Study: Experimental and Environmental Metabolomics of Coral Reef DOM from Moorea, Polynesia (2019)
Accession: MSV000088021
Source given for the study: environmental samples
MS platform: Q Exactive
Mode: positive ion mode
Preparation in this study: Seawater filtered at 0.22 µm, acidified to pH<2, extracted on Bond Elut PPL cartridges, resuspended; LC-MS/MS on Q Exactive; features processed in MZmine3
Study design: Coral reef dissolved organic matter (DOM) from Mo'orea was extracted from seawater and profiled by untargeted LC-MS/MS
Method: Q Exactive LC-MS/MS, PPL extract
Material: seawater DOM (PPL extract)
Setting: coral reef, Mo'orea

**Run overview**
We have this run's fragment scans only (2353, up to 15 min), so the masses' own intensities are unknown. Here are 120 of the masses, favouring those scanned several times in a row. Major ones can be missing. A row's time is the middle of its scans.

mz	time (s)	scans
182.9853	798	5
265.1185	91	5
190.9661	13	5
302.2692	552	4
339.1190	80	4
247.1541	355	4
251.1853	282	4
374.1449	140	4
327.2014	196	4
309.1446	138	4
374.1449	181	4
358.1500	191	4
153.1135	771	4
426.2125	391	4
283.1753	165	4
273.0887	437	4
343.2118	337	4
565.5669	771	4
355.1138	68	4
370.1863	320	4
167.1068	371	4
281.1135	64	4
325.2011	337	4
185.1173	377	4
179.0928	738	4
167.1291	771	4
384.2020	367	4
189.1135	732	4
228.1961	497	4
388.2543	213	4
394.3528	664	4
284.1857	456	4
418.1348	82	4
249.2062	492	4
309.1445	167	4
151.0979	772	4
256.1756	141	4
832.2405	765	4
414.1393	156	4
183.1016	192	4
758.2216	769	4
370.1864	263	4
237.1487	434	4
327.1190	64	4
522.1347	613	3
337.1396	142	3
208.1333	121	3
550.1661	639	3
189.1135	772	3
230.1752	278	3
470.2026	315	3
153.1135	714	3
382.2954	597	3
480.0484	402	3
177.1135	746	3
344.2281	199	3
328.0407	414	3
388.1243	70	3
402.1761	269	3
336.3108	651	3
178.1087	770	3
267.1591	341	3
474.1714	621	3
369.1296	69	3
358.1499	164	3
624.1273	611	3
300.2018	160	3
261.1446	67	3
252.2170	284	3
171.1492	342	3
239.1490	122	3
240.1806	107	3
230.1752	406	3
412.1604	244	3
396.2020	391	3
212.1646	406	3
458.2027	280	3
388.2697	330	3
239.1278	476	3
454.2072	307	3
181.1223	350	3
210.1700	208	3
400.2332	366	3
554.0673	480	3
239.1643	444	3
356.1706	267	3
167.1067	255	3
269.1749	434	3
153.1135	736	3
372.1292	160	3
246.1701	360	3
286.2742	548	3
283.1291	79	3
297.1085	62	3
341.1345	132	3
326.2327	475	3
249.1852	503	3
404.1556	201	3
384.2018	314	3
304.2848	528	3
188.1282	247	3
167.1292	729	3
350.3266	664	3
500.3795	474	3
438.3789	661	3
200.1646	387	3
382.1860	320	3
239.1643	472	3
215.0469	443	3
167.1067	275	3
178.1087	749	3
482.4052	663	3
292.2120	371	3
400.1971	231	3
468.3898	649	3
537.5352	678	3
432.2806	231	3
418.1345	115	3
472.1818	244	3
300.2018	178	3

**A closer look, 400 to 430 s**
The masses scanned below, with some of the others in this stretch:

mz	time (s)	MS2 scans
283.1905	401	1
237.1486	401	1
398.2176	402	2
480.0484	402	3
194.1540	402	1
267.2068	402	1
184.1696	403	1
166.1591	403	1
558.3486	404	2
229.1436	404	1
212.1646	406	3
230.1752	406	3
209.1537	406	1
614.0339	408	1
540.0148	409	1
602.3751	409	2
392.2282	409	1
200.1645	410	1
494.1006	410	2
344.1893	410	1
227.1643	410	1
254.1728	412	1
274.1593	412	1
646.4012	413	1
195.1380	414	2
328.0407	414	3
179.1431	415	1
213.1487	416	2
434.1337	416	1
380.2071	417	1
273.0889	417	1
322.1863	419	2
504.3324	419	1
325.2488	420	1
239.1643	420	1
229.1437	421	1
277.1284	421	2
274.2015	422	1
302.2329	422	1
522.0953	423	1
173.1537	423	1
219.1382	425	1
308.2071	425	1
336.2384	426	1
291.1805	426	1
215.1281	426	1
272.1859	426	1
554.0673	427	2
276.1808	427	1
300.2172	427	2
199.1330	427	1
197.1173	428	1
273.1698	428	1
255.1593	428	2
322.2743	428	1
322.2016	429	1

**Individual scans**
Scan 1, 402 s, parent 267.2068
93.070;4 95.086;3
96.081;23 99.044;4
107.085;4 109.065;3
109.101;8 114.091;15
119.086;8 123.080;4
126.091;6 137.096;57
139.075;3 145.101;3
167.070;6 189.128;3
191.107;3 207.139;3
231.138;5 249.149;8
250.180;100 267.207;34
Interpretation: The ion is C15H27N2O2+.
Peaks:
  93.070 C7H9+
  96.081 C6H10N+
  109.101 C8H13+
  114.091 C6H12NO+
  119.086 C9H11+
  126.091 C7H12NO+
  137.096 C9H13O+
  250.180 C15H24NO2+ loss of NH3
  267.207 C15H27N2O2+ precursor

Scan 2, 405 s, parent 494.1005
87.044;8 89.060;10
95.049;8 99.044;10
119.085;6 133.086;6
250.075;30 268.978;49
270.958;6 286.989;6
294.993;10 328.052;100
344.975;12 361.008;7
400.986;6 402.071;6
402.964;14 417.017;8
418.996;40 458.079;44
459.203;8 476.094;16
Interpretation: Ion C17H17FN9O6S+; neutral C17H16FN9O6S, RDBE 14; structure open.
Peaks:
  87.044 C4H7O2+
  89.060 C4H9O2+
  95.049 C6H7O+
  99.044 C5H7O2+
  119.085 C9H11+
  286.989 C8H4FN4O5S+
  402.071 C14H9FN9O5+ loss of C3H8OS
  458.079 C17H13FN9O4S+ loss of 2 H2O

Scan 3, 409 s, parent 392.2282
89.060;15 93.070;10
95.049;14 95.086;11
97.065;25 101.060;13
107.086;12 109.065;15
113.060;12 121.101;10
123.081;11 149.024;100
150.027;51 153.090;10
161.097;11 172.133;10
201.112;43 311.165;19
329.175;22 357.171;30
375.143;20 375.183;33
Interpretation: C18H34NO8+; most likely C18H30O8 as [M+NH4]+. No structure assigned.
Peaks:
  89.060 C4H9O2+
  93.070 C7H9+
  95.049 C6H7O+
  95.086 C7H11+
  97.065 C6H9O+
  101.060 C5H9O2+
  107.086 C8H11+
  109.065 C7H9O+
  113.060 C6H9O2+
  121.101 C9H13+
  123.081 C8H11O+
  149.024 C8H5O3+
  153.090 C9H13O2+
  161.097 C11H13O+
  172.133 C9H18NO2+
  201.112 C10H17O4+

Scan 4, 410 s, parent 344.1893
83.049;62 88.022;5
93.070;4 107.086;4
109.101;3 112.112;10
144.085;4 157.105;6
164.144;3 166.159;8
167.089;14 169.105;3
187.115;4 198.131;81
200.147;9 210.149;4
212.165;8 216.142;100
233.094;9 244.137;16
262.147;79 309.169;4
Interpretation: C17H30NO4S+; most likely C17H29NO4S as [M+H]+. No structure assigned.
Peaks:
  83.049 C5H7O+
  88.022 C3H6NS+
  112.112 C7H14N+
  144.085 C7H14NS+
  157.105 C9H17S+
  166.159 C11H20N+
  167.089 C10H15S+
  198.131 C11H20NS+
  200.147 C11H22NS+
  210.149 C12H20NO2+
  212.165 C12H22NO2+
  216.142 C11H22NOS+
  244.137 C12H22NO2S+
  262.147 C12H24NO3S+ loss of C5H6O

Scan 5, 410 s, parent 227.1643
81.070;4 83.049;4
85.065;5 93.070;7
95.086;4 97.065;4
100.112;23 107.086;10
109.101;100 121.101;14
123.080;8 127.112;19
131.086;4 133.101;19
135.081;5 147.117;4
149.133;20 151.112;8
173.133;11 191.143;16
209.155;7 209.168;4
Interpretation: C13H23O3+; most likely C13H22O3 as [M+H]+. No structure assigned.
Peaks:
  81.070 C6H9+
  83.049 C5H7O+
  85.065 C5H9O+
  93.070 C7H9+
  95.086 C7H11+
  107.086 C8H11+
  109.101 C8H13+
  121.101 C9H13+
  123.080 C8H11O+
  127.112 C8H15O+
  133.101 C10H13+
  147.117 C11H15+
  149.133 C11H17+ loss of C2H6O3
  151.112 C10H15O+ loss of C3H8O2
  173.133 C13H17+ loss of 3 H2O
  191.143 C13H19O+ loss of 2 H2O
  209.155 C13H21O2+ loss of H2O

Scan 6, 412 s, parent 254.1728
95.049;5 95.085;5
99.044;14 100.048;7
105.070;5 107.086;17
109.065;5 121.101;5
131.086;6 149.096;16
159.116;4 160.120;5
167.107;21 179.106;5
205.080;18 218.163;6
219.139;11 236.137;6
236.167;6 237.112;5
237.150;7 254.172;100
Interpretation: Unknown.

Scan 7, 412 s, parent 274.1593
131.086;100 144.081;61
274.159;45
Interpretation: C20H20N+; most likely C20H19N as [M+H]+. No structure assigned.
Peaks:
  131.086 C10H11+
  144.081 C10H10N+
  274.159 C20H20N+ precursor

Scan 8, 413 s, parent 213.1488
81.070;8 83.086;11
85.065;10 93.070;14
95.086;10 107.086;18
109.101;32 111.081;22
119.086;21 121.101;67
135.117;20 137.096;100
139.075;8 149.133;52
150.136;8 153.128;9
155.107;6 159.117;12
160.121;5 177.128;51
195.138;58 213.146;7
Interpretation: C12H21O3+; most likely C12H20O3 as [M+H]+. No structure assigned.
Peaks:
  81.070 C6H9+
  83.086 C6H11+
  85.065 C5H9O+
  93.070 C7H9+
  95.086 C7H11+
  107.086 C8H11+
  109.101 C8H13+
  111.081 C7H11O+
  119.086 C9H11+
  121.101 C9H13+ loss of C3H8O3
  135.117 C10H15+ loss of C2H6O3
  137.096 C9H13O+ loss of C3H8O2
  139.075 C8H11O2+ loss of C4H10O
  149.133 C11H17+ loss of CH2O2 + H2O
  153.128 C10H17O+ loss of C2H4O2
  155.107 C9H15O2+ loss of C3H6O
  159.117 C12H15+ loss of 3 H2O
  177.128 C12H17O+ loss of 2 H2O
  195.138 C12H19O2+ loss of H2O
  213.146 C12H21O3+ precursor

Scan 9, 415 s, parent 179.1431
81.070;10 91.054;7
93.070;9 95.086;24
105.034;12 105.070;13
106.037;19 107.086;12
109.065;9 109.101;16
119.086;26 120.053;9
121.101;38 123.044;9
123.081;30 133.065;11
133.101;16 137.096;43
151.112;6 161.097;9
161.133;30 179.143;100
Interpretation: The ion is C12H19O+.
Peaks:
  81.070 C6H9+ loss of C6H10O
  91.054 C7H7+ loss of C5H12O
  93.070 C7H9+ loss of C5H10O
  95.086 C7H11+ loss of C5H8O
  105.070 C8H9+ loss of C4H10O
  107.086 C8H11+ loss of C4H8O
  109.065 C7H9O+ loss of C5H10
  109.101 C8H13+ loss of C4H6O
  119.086 C9H11+ loss of C3H8O
  121.101 C9H13+ loss of C3H6O
  123.081 C8H11O+ loss of C4H8
  133.101 C10H13+ loss of C2H6O
  137.096 C9H13O+ loss of C3H6
  151.112 C10H15O+ loss of C2H4
  161.133 C12H17+ loss of H2O
  179.143 C12H19O+ precursor

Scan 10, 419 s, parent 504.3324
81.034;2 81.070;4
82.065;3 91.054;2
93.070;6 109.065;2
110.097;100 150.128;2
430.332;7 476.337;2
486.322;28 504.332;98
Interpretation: The ion is C29H46NO6+.
Peaks:
  93.070 C7H9+
  110.097 C7H12N+
  430.332 C27H44NO3+ loss of C2H2O3
  486.322 C29H44NO5+ loss of H2O
  504.332 C29H46NO6+ precursor

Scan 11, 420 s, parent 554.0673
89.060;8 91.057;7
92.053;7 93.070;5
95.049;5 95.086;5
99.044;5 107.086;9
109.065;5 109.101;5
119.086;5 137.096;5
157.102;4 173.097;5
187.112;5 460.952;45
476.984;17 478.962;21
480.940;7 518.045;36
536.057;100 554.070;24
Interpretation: Precursor loses H2O to 536.057, 2 H2O to 518.045. Fragments with one fitting formula: 109.101 C8H13+, 107.086 C8H11+, 99.044 C5H7O2+, 95.049 C6H7O+, 93.070 C7H9+, 89.060 C4H9O2+. Tentative formulas, best first: C28H21KNO7S+ 0.15.

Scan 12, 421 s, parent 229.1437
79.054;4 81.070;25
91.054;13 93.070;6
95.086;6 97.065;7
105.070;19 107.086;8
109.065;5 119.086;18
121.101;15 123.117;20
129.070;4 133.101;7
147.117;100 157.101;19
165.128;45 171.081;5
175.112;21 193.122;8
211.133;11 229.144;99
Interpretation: Tentative: FA 12:2;O2 (C12H20O4, [M+H]+). Only the carbons, unsaturation and extra oxygens of the chain are known.
Peaks:
  79.054 C6H7+
  81.070 C6H9+
  91.054 C7H7+
  93.070 C7H9+
  95.086 C7H11+
  97.065 C6H9O+
  105.070 C8H9+
  107.086 C8H11+
  109.065 C7H9O+
  119.086 C9H11+
  121.101 C9H13+
  123.117 C9H15+
  129.070 C10H9+
  133.101 C10H13+
  147.117 C11H15+
  157.101 C12H13+
  165.128 C11H17O+ loss of CH2O2 + H2O
  175.112 C12H15O+ loss of 3 H2O
  193.122 C12H17O2+ loss of 2 H2O
  229.144 C12H21O4+ precursor

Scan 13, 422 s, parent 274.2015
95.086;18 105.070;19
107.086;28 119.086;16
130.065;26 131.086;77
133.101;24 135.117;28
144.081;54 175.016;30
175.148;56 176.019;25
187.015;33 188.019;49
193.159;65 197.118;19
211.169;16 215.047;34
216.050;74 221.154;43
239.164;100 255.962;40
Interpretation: The ion is C14H28NO4+.
Peaks:
  95.086 C7H11+
  105.070 C8H9+
  107.086 C8H11+
  119.086 C9H11+
  131.086 C10H11+
  133.101 C10H13+
  135.117 C10H15+
  175.148 C13H19+
  193.159 C13H21O+
  197.118 C11H17O3+
  211.169 C13H23O2+ loss of CH5NO2
  221.154 C14H21O2+ loss of 2 H2O + NH3
  239.164 C14H23O3+ loss of H2O + NH3

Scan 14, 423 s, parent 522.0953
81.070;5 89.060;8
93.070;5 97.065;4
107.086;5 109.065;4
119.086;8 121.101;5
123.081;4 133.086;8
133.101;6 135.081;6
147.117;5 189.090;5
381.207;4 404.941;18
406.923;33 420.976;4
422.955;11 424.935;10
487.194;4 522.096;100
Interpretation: Fragments with one fitting formula: 135.081 C9H11O+, 133.101 C10H13+, 133.086 C6H13O3+, 123.081 C8H11O+, 121.101 C9H13+, 119.086 C9H11+, 109.065 C7H9O+, 107.086 C8H11+, 97.065 C6H9O+, 93.070 C7H9+, 89.060 C4H9O2+, 81.070 C6H9+. Often a marker: 133.086 (polyethylene glycol unit), 89.060 (polyethylene glycol unit); isomers are possible.

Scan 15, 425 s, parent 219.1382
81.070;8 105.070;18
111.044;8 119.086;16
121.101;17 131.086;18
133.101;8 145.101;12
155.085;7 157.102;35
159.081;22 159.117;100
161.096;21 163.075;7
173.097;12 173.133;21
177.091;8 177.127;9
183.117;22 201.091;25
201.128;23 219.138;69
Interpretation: The ion is C14H19O2+.
Peaks:
  81.070 C6H9+
  105.070 C8H9+
  111.044 C6H7O2+
  119.086 C9H11+
  121.101 C9H13+ loss of C5H6O2
  131.086 C10H11+ loss of C4H8O2
  133.101 C10H13+ loss of C4H6O2
  145.101 C11H13+ loss of C3H6O2
  155.085 C12H11+
  157.102 C12H13+ loss of C2H6O2
  159.081 C11H11O+ loss of C3H8O
  159.117 C12H15+ loss of C2H4O2
  161.096 C11H13O+ loss of C3H6O
  163.075 C10H11O2+ loss of C4H8
  173.097 C12H13O+ loss of C2H6O
  173.133 C13H17+ loss of CH2O2
  177.091 C11H13O2+ loss of C3H6
  177.127 C12H17O+ loss of C2H2O
  183.117 C14H15+ loss of 2 H2O
  201.128 C14H17O+ loss of H2O
  219.138 C14H19O2+ precursor

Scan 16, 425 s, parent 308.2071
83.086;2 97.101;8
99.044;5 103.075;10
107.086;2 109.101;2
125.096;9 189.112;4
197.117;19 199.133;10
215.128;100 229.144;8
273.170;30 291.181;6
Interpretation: C14H30NO6+; most likely C14H26O6 as [M+NH4]+. No structure assigned. Class: Hydroxy acids and derivatives.
Ranked candidates for C14H26O6 [M+NH4]+:
  COCCOCCOC(=O)CCCCCCCC(=O)O (in silico), p=0.13
  none of these, p=0.87
Peaks:
  97.101 C7H13+
  99.044 C5H7O2+
  103.075 C5H11O2+
  125.096 C8H13O+
  197.117 C11H17O3+
  199.133 C11H19O3+
  215.128 C11H19O4+
  229.144 C12H21O4+
  273.170 C14H25O5+ loss of H2O + NH3
  291.181 C14H27O6+ loss of NH3

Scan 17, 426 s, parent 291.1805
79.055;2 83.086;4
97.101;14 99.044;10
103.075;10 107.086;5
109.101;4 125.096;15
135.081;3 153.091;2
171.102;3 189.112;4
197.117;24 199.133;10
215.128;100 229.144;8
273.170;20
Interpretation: Comes out with scan 16, and the two masses fit one molecule, C14H26O6, as [M+NH4]+ there and [M+H]+ here. The ion is then C14H27O6+.
Ranked candidates for C14H26O6 [M+H]+:
  O=C(CCCCCCCC(=O)OCCCO)OCCO (in silico), p=0.10
  COCCOCCOC(=O)CCCCCCCC(=O)O (in silico), p=0.05
  none of these, p=0.85
Peaks:
  83.086 C6H11+
  97.101 C7H13+
  99.044 C5H7O2+
  103.075 C5H11O2+
  107.086 C8H11+
  109.101 C8H13+
  125.096 C8H13O+
  189.112 C9H17O4+
  197.117 C11H17O3+
  199.133 C11H19O3+ loss of C3H8O3
  215.128 C11H19O4+ loss of C3H8O2
  229.144 C12H21O4+ loss of C2H6O2
  273.170 C14H25O5+ loss of H2O

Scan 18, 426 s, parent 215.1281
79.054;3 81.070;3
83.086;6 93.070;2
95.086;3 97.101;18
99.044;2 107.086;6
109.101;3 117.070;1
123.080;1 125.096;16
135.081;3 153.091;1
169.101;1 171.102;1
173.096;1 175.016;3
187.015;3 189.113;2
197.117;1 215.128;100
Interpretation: Level 3: related to the [M+H]+ ion of Azelaic acid, O=C(O)CCCCCCCC(=O)O, with +C2H2 (+26.0157 Da). Formula C11H18O4, [M+H]+. The formula is firmer than the structure.
Peaks:
  79.054 C6H7+
  81.070 C6H9+
  83.086 C6H11+
  93.070 C7H9+
  95.086 C7H11+
  97.101 C7H13+
  99.044 C5H7O2+
  107.086 C8H11+
  109.101 C8H13+
  117.070 C9H9+
  125.096 C8H13O+ loss of C3H6O3
  135.081 C9H11O+
  153.091 C9H13O2+ loss of C2H6O2
  171.102 C9H15O3+ loss of C2H4O
  189.113 C9H17O4+ loss of C2H2
  197.117 C11H17O3+ loss of H2O
  215.128 C11H19O4+ precursor

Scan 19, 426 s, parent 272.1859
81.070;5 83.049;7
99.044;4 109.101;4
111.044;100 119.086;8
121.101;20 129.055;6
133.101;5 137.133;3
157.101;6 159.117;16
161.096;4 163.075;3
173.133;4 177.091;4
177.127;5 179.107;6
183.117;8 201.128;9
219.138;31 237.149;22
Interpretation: The ion is C14H26NO4+.
Peaks:
  81.070 C6H9+
  83.049 C5H7O+
  99.044 C5H7O2+
  111.044 C6H7O2+
  119.086 C9H11+
  121.101 C9H13+
  129.055 C6H9O3+
  133.101 C10H13+
  157.101 C12H13+
  159.117 C12H15+
  161.096 C11H13O+
  177.127 C12H17O+
  179.107 C11H15O2+
  183.117 C14H15+
  201.128 C14H17O+
  219.138 C14H19O2+ loss of 2 H2O + NH3
  237.149 C14H21O3+ loss of H2O + NH3

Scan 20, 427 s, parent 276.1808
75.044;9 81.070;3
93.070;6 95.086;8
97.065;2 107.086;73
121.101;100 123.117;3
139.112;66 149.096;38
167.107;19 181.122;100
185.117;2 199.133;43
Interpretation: The ion is C13H26NO5+.
Peaks:
  75.044 C3H7O2+
  93.070 C7H9+
  95.086 C7H11+
  107.086 C8H11+
  121.101 C9H13+
  139.112 C9H15O+
  149.096 C10H13O+
  167.107 C10H15O2+
  181.122 C11H17O2+
  199.133 C11H19O3+ loss of C2H7NO2

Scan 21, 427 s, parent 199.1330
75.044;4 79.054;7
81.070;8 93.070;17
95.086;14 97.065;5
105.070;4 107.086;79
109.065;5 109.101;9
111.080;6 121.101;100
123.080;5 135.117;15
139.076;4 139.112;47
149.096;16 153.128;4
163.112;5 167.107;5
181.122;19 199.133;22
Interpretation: The ion is C11H19O3+.
Peaks:
  75.044 C3H7O2+
  79.054 C6H7+
  81.070 C6H9+
  93.070 C7H9+
  95.086 C7H11+
  97.065 C6H9O+
  105.070 C8H9+
  107.086 C8H11+ loss of C3H8O3
  109.065 C7H9O+ loss of C4H10O2
  109.101 C8H13+ loss of C3H6O3
  111.080 C7H11O+ loss of C4H8O2
  121.101 C9H13+ loss of C2H6O3
  123.080 C8H11O+ loss of C3H8O2
  135.117 C10H15+ loss of CH2O2 + H2O
  139.112 C9H15O+ loss of C2H4O2
  149.096 C10H13O+
  153.128 C10H17O+ loss of CH2O2
  163.112 C11H15O+ loss of 2 H2O
  167.107 C10H15O2+ loss of CH4O
  181.122 C11H17O2+ loss of H2O
  199.133 C11H19O3+ precursor

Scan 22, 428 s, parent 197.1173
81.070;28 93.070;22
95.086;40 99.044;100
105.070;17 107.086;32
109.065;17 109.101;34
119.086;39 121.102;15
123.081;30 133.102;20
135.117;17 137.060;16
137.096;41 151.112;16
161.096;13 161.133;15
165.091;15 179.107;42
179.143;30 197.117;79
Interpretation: Elutes with scan 18, and together they fit one molecule, C11H18O4, as [M+H]+ there and [M+H-H2O]+ here. The ion is then C11H17O3+.
Peaks:
  81.070 C6H9+
  93.070 C7H9+
  95.086 C7H11+
  99.044 C5H7O2+ loss of C6H10O
  105.070 C8H9+ loss of C3H8O3
  107.086 C8H11+ loss of C3H6O3
  109.065 C7H9O+ loss of C4H8O2
  109.101 C8H13+ loss of C3H4O3
  119.086 C9H11+ loss of C2H6O3
  121.102 C9H13+ loss of C2H4O3
  123.081 C8H11O+ loss of C3H6O2
  133.102 C10H13+ loss of CH2O2 + H2O
  135.117 C10H15+ loss of CH2O3
  137.060 C8H9O2+ loss of C3H8O
  137.096 C9H13O+ loss of C2H4O2
  151.112 C10H15O+ loss of CH2O2
  161.096 C11H13O+ loss of 2 H2O
  165.091 C10H13O2+ loss of CH4O
  179.107 C11H15O2+ loss of H2O
  197.117 C11H17O3+ precursor

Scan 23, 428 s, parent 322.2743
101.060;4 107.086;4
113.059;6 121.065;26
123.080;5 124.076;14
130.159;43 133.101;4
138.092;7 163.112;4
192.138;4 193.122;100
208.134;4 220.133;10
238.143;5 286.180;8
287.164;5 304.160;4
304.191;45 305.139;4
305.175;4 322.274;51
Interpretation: C20H36NO2+; most likely C20H35NO2 as [M+H]+. No structure assigned.
Peaks:
  113.059 C6H9O2+
  121.065 C8H9O+
  123.080 C8H11O+
  124.076 C7H10NO+
  130.159 C8H20N+
  138.092 C8H12NO+
  163.112 C11H15O+
  192.138 C12H18NO+
  193.122 C12H17O2+
  322.274 C20H36NO2+ precursor

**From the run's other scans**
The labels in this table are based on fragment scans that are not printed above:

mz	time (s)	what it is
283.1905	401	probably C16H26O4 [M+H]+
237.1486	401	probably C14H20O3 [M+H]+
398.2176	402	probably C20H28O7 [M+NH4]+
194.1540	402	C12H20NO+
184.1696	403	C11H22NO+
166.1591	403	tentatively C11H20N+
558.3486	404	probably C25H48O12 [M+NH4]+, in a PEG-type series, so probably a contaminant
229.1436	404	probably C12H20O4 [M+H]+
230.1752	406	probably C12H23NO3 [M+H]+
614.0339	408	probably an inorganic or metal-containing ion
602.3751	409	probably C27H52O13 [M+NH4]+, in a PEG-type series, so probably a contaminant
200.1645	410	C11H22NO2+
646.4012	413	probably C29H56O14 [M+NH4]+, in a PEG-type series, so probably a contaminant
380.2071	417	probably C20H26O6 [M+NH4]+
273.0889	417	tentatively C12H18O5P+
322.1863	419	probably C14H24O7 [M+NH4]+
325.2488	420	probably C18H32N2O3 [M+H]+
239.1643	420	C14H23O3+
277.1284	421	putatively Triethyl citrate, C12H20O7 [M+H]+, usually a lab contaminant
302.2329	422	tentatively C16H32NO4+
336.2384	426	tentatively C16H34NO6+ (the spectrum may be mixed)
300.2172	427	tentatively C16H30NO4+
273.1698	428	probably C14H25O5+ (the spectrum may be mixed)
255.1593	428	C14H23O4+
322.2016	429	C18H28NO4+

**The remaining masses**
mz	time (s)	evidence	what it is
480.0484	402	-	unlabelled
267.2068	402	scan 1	C15H27N2O2+
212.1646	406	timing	probably [M+H-H2O]+ of the molecule that gives 230.1752 (C12H23NO3)
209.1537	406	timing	probably [M+H-H2O]+ of the molecule that gives 227.1643 (C13H22O3)
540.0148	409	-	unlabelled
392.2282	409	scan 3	probably C18H30O8 [M+NH4]+
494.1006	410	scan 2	C17H17FN9O6S+
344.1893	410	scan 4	probably C17H29NO4S [M+H]+
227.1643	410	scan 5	probably C13H22O3 [M+H]+
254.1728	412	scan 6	unlabelled
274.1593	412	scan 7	probably C20H19N [M+H]+
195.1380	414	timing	probably [M+H-H2O]+ of the molecule that gives 213.1487 (C12H20O3)
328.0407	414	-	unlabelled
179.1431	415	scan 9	C12H19O+
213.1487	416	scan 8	probably C12H20O3 [M+H]+
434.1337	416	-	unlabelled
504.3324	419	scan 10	C29H46NO6+
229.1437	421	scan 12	tentatively FA 12:2;O2 or an isomer, C12H20O4 [M+H]+
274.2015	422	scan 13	C14H28NO4+
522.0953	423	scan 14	unlabelled
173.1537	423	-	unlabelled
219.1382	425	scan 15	C14H19O2+
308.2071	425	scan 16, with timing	probably [M+NH4]+ of the molecule that gives 291.1805 (C14H26O6)
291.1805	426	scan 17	probably C14H26O6 [M+H]+
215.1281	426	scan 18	probably C11H18O4 [M+H]+
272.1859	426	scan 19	C14H26NO4+
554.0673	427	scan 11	unlabelled
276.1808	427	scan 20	C13H26NO5+
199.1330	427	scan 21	C11H19O3+
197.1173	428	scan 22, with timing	probably [M+H-H2O]+ of the molecule that gives 215.1281 (C11H18O4)
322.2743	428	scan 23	probably C20H35NO2 [M+H]+

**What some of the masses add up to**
- At 406 s, 2 masses probably come from one molecule, C12H23NO3: 230.1752 [M+H]+ and 212.1646 [M+H-H2O]+.
- At 410 s, 2 masses probably come from one molecule, C13H22O3: 227.1643 [M+H]+ and 209.1537 [M+H-H2O]+.
- At 416 s, 2 masses probably come from one molecule, C12H20O3: 213.1487 [M+H]+ and 195.1380 [M+H-H2O]+.
- At 426 s, 2 masses probably come from one molecule, C14H26O6: 291.1805 [M+H]+ and 308.2071 [M+NH4]+.
- At 426 s, 2 masses probably come from one molecule, C11H18O4: 215.1281 [M+H]+ and 197.1173 [M+H-H2O]+.